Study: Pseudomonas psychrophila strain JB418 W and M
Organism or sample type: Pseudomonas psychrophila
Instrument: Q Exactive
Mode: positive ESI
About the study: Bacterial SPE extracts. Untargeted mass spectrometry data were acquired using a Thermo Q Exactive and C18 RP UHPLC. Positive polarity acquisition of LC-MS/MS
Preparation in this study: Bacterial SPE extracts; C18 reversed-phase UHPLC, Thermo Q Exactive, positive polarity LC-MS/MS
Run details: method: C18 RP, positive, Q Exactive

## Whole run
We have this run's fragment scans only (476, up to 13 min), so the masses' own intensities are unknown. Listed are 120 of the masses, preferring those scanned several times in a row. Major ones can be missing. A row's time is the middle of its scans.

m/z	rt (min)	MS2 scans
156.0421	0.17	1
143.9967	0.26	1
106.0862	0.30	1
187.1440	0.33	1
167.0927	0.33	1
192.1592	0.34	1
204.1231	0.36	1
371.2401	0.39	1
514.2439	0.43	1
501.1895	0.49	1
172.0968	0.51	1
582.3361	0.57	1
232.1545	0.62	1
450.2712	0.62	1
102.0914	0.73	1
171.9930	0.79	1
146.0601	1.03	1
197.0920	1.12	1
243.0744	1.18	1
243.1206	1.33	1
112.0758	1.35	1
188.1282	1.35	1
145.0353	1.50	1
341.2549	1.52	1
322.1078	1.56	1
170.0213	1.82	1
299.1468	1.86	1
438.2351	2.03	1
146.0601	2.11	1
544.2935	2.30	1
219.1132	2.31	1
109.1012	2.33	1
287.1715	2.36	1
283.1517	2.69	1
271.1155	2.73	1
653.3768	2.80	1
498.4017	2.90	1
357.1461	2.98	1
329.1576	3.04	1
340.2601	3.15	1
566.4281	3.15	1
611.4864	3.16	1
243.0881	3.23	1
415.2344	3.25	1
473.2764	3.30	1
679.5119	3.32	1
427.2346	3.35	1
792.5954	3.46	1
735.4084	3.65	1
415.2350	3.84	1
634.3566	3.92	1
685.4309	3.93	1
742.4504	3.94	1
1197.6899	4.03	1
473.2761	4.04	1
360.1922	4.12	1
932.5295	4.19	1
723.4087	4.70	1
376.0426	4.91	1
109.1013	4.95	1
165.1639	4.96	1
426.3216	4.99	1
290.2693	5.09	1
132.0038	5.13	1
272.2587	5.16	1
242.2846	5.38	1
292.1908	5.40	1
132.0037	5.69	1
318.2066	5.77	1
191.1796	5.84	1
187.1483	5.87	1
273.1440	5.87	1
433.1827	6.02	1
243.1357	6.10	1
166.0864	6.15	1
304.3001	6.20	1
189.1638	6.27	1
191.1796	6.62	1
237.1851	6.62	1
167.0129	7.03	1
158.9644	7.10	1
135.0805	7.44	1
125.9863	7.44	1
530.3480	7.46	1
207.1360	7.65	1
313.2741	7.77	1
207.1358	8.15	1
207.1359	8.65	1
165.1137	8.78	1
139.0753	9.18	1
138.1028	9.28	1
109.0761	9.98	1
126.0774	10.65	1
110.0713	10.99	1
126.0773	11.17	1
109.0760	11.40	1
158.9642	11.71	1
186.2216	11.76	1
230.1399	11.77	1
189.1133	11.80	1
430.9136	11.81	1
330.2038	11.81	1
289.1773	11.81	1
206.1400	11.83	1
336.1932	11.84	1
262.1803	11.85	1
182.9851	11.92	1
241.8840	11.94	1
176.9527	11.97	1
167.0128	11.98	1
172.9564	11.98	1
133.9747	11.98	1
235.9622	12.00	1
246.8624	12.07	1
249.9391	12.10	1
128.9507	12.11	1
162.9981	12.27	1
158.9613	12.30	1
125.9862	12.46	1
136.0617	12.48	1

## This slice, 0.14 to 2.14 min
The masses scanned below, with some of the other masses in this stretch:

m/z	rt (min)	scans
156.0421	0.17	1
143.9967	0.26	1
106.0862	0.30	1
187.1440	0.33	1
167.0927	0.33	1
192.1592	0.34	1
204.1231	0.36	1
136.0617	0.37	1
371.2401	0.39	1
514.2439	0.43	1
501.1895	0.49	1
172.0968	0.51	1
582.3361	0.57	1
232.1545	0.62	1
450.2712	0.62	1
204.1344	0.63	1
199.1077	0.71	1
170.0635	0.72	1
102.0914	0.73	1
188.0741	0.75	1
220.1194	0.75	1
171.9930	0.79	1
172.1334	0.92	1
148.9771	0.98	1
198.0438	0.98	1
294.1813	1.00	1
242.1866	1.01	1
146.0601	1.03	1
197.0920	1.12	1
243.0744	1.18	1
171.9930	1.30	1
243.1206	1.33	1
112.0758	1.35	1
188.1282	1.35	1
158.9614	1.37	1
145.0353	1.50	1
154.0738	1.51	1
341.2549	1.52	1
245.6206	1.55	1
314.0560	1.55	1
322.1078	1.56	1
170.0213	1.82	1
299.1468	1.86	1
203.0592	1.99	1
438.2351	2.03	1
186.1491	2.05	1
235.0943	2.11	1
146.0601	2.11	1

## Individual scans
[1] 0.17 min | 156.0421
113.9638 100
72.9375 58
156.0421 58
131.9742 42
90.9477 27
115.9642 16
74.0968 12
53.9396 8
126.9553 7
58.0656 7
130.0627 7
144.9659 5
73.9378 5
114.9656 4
Low-mass fragments fit 58.0656 C3H8N+. Formula: undetermined. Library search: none.

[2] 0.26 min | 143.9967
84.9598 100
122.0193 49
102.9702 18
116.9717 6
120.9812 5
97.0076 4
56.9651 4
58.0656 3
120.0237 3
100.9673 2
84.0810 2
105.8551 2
Reads as inorganic or metal-containing ion. A better scan would help confirm this. Estimated probability 0.77.

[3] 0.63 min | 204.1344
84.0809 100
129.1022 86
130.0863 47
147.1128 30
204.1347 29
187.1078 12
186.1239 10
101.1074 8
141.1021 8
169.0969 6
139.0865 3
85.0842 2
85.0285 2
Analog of N2-Formyl Lysine (NCCCCC(N=CO)C(=O)O); mass difference +29.0265, +CH3N. Likely C8H17N3O3, observed as [M+H]+.
Fragment ions:
  204.1347 C8H18N3O3+ precursor
  187.1078 C8H15N2O3+
  186.1239 C8H16N3O2+
  169.0969 C8H13N2O2+
  147.1128 C6H15N2O2+
  141.1021 C7H13N2O+
  130.0863 C6H12NO2+
  129.1022 C6H13N2O+
  101.1074 C5H13N2+
  84.0809 C5H10N+

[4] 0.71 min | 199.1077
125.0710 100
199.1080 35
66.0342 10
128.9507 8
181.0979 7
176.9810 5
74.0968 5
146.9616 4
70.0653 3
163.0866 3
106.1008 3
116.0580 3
Ion C9H15N2O3+, likely [M+H]+ of C9H14N2O3; structure open. Estimated probability 0.86.
Fragment ions:
  199.1080 C9H15N2O3+ precursor
  181.0979 C9H13N2O2+
  125.0710 C6H9N2O+
  74.0968 C4H12N+
  66.0342 C4H4N+

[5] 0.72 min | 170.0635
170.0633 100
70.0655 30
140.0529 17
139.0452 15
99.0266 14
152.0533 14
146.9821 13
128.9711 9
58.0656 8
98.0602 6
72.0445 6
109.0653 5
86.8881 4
The ion is C8H12NOS+. Estimated probability 0.96.
Fragment ions:
  170.0633 C8H12NOS+ precursor
  152.0533 C8H10NS+
  140.0529 C7H10NS+
  139.0452 C7H9NS+•
  109.0653 C7H9O+
  99.0266 C5H7S+
  98.0602 C5H8NO+
  72.0445 C3H6NO+
  70.0655 C4H8N+
  58.0656 C3H8N+

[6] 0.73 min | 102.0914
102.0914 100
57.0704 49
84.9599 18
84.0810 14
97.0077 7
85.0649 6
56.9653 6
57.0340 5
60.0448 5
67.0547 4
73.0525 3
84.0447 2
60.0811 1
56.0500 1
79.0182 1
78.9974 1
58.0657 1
The ion is C5H12NO+. Estimated probability 1.00.
Fragment ions:
  102.0914 C5H12NO+ precursor
  85.0649 C5H9O+
  84.0810 C5H10N+
  67.0547 C5H7+
  60.0448 C2H6NO+
  57.0704 C4H9+
  57.0340 C3H5O+

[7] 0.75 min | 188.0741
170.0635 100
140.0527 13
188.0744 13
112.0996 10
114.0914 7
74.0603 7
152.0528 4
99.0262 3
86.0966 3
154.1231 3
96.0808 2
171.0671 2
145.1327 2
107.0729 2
The ion is C8H14NO2S+. Estimated probability 1.00. Likely class: Azoles.
Fragment ions:
  188.0744 C8H14NO2S+ precursor
  170.0635 C8H12NOS+
  140.0527 C7H10NS+
  114.0914 C6H12NO+
  74.0603 C3H8NO+

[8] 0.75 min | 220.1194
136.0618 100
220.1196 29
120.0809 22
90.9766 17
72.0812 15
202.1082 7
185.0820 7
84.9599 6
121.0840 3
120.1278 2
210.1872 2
The ion is C10H14N5O+. Estimated probability 1.00. Likely class: Imidazopyrimidines.
Fragment ions:
  220.1196 C10H14N5O+ precursor
  202.1082 C10H12N5+
  185.0820 C10H9N4+
  136.0618 C5H6N5+
  120.0809 C8H10N+
  72.0812 C4H10N+

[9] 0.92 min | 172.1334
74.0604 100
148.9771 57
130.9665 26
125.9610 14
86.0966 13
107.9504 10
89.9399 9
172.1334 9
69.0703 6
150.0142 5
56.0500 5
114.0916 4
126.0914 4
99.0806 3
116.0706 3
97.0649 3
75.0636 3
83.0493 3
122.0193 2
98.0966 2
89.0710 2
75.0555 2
Tentative composition C9H18NO2+. This spectrum alone may not be enough to confirm it. Estimated probability 0.60.
Possible structures for C9H17NO2 [M+H]+ (probability):
  42% CC1(C)CC(=O)CC(C)(C)N1O
  58% other
Fragment ions:
  172.1334 C9H18NO2+ precursor
  126.0914 C7H12NO+
  114.0916 C6H12NO+
  86.0966 C5H12N+
  74.0604 C3H8NO+
  69.0703 C5H9+
  56.0500 C3H6N+

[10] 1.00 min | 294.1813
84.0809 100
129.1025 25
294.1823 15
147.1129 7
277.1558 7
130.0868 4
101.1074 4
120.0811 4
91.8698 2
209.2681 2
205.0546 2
[M+H]+ of C15H23N3O3; a weak lead is Lysylphenylalanine, NCCCCC(N)C(=O)NC(Cc1ccccc1)C(=O)O or something close to it. Estimated probability 0.59. Likely class: Carboxylic acids and derivatives.
Fragment ions:
  294.1823 C15H24N3O3+ precursor
  277.1558 C15H21N2O3+
  147.1129 C6H15N2O2+
  130.0868 C6H12NO2+
  129.1025 C6H13N2O+
  84.0809 C5H10N+

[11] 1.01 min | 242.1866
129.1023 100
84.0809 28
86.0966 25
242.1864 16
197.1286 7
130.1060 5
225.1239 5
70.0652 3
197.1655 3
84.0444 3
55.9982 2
The ion is C12H24N3O2+. Estimated probability 0.98.
Possible structures (probability):
  9% isoleucyl-lysine, CCC(C)C(N)C(=O)NC(CCCCN)C(=O)O as [M+H-H2O]+
  8% 3-(4-aminobutyl)-6-(2-methylpropyl)piperazine-2,5-dione, CC(C)CC1NC(=O)C(CCCCN)NC1=O as [M+H]+
  83% other
Fragment ions:
  242.1864 C12H24N3O2+ precursor
  197.1286 C10H17N2O2+
  129.1023 C6H13N2O+
  86.0966 C5H12N+
  84.0809 C5H10N+

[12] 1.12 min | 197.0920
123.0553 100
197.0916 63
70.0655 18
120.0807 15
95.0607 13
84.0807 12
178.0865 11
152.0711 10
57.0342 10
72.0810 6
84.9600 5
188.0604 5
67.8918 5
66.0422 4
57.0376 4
The ion is C9H13N2O3+. Estimated probability 0.98.
Fragment ions:
  197.0916 C9H13N2O3+ precursor
  152.0711 C8H10NO2+
  123.0553 C6H7N2O+
  120.0807 C8H10N+
  95.0607 C5H7N2+
  84.0807 C5H10N+
  72.0810 C4H10N+
  70.0655 C4H8N+
  57.0342 C3H5O+

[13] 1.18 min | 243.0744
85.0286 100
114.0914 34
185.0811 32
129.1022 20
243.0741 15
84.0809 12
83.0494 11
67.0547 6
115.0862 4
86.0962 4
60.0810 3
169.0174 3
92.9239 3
Candidate ion formulas, none certain: C6H16N2O6P+, score 0.71; C11H12N2NaO3+, score 0.09. The first would be C6H15N2O6P as [M+H]+. Assuming C6H16N2O6P+: fragments: 129.1022 C6H13N2O+, 115.0862 C5H11N2O+, 114.0914 C6H12NO+, 85.0286 C4H5O2+, 84.0809 C5H10N+, 83.0494 C5H7O+, 67.0547 C5H7+. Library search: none.

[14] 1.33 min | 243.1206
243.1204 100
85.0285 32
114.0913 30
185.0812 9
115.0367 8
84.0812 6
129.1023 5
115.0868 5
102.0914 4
Low-mass fragments fit 115.0868 C5H11N2O+, 114.0913 C6H12NO+, 102.0914 C5H12NO+, 84.0812 C5H10N+. Candidate ion formulas, none certain: C8H15N6O3+, score 0.14. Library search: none.

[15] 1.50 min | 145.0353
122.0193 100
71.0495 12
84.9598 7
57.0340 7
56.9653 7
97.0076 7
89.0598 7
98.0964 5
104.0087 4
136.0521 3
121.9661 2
Low-mass fragments fit 71.0495 C4H7O+. Formula: undetermined. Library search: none.

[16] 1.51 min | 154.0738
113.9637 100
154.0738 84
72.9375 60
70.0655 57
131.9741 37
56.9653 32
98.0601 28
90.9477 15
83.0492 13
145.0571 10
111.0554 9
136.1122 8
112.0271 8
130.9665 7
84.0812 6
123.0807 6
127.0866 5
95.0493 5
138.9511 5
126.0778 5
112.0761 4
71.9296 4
Low-mass fragments fit 111.0554 C5H7N2O+, 98.0601 C5H8NO+, 95.0493 C6H7O+, 84.0812 C5H10N+, 83.0492 C5H7O+. Formula: undetermined. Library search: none.

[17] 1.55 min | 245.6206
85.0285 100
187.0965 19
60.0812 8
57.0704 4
Formula: undetermined. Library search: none.

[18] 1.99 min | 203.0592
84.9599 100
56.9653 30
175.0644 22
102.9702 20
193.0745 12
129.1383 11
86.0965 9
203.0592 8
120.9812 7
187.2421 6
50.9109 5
Likely calcium adduct ion: CaC7H15O4+. Estimated probability 0.73.

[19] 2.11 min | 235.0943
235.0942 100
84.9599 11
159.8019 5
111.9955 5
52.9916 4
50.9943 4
Tentative composition C11H16NaO4+. This ion alone may not settle the call.

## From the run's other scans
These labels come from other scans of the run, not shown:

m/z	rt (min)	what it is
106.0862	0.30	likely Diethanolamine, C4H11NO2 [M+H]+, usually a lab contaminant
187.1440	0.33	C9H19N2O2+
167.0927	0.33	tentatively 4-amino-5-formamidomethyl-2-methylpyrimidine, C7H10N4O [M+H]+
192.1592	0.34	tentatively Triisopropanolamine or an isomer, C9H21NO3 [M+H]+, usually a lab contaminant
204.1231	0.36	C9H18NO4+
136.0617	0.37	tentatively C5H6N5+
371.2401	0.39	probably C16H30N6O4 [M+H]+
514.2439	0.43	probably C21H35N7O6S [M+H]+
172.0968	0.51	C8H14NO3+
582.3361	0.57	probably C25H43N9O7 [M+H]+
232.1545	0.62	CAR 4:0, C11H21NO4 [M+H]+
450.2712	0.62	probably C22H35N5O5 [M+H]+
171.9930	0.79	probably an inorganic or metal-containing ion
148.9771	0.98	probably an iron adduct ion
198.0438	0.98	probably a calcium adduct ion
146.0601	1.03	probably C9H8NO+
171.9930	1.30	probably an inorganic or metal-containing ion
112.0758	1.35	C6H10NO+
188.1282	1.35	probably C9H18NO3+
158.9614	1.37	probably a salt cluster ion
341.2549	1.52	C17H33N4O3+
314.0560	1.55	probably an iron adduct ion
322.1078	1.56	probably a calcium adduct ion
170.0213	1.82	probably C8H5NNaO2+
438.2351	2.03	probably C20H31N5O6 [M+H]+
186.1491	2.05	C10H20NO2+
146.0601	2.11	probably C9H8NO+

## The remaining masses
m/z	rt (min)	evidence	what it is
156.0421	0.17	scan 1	unlabelled
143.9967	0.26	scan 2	probably an inorganic or metal-containing ion
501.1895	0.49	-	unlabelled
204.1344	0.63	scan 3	probably C8H17N3O3 [M+H]+
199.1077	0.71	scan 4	probably C9H14N2O3 [M+H]+
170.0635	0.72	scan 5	C8H12NOS+
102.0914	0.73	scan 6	C5H12NO+
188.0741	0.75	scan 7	C8H14NO2S+
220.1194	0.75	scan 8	C10H14N5O+
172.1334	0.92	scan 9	tentatively C9H18NO2+
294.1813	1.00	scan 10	tentatively Lysylphenylalanine or an isomer, C15H23N3O3 [M+H]+
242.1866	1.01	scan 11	C12H24N3O2+
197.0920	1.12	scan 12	C9H13N2O3+
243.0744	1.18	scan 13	unlabelled
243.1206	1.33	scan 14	unlabelled
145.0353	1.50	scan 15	unlabelled
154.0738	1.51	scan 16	unlabelled
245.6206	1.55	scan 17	unlabelled
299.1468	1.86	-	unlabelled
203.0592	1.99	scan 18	probably a calcium adduct ion
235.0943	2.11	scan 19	tentatively C11H16NaO4+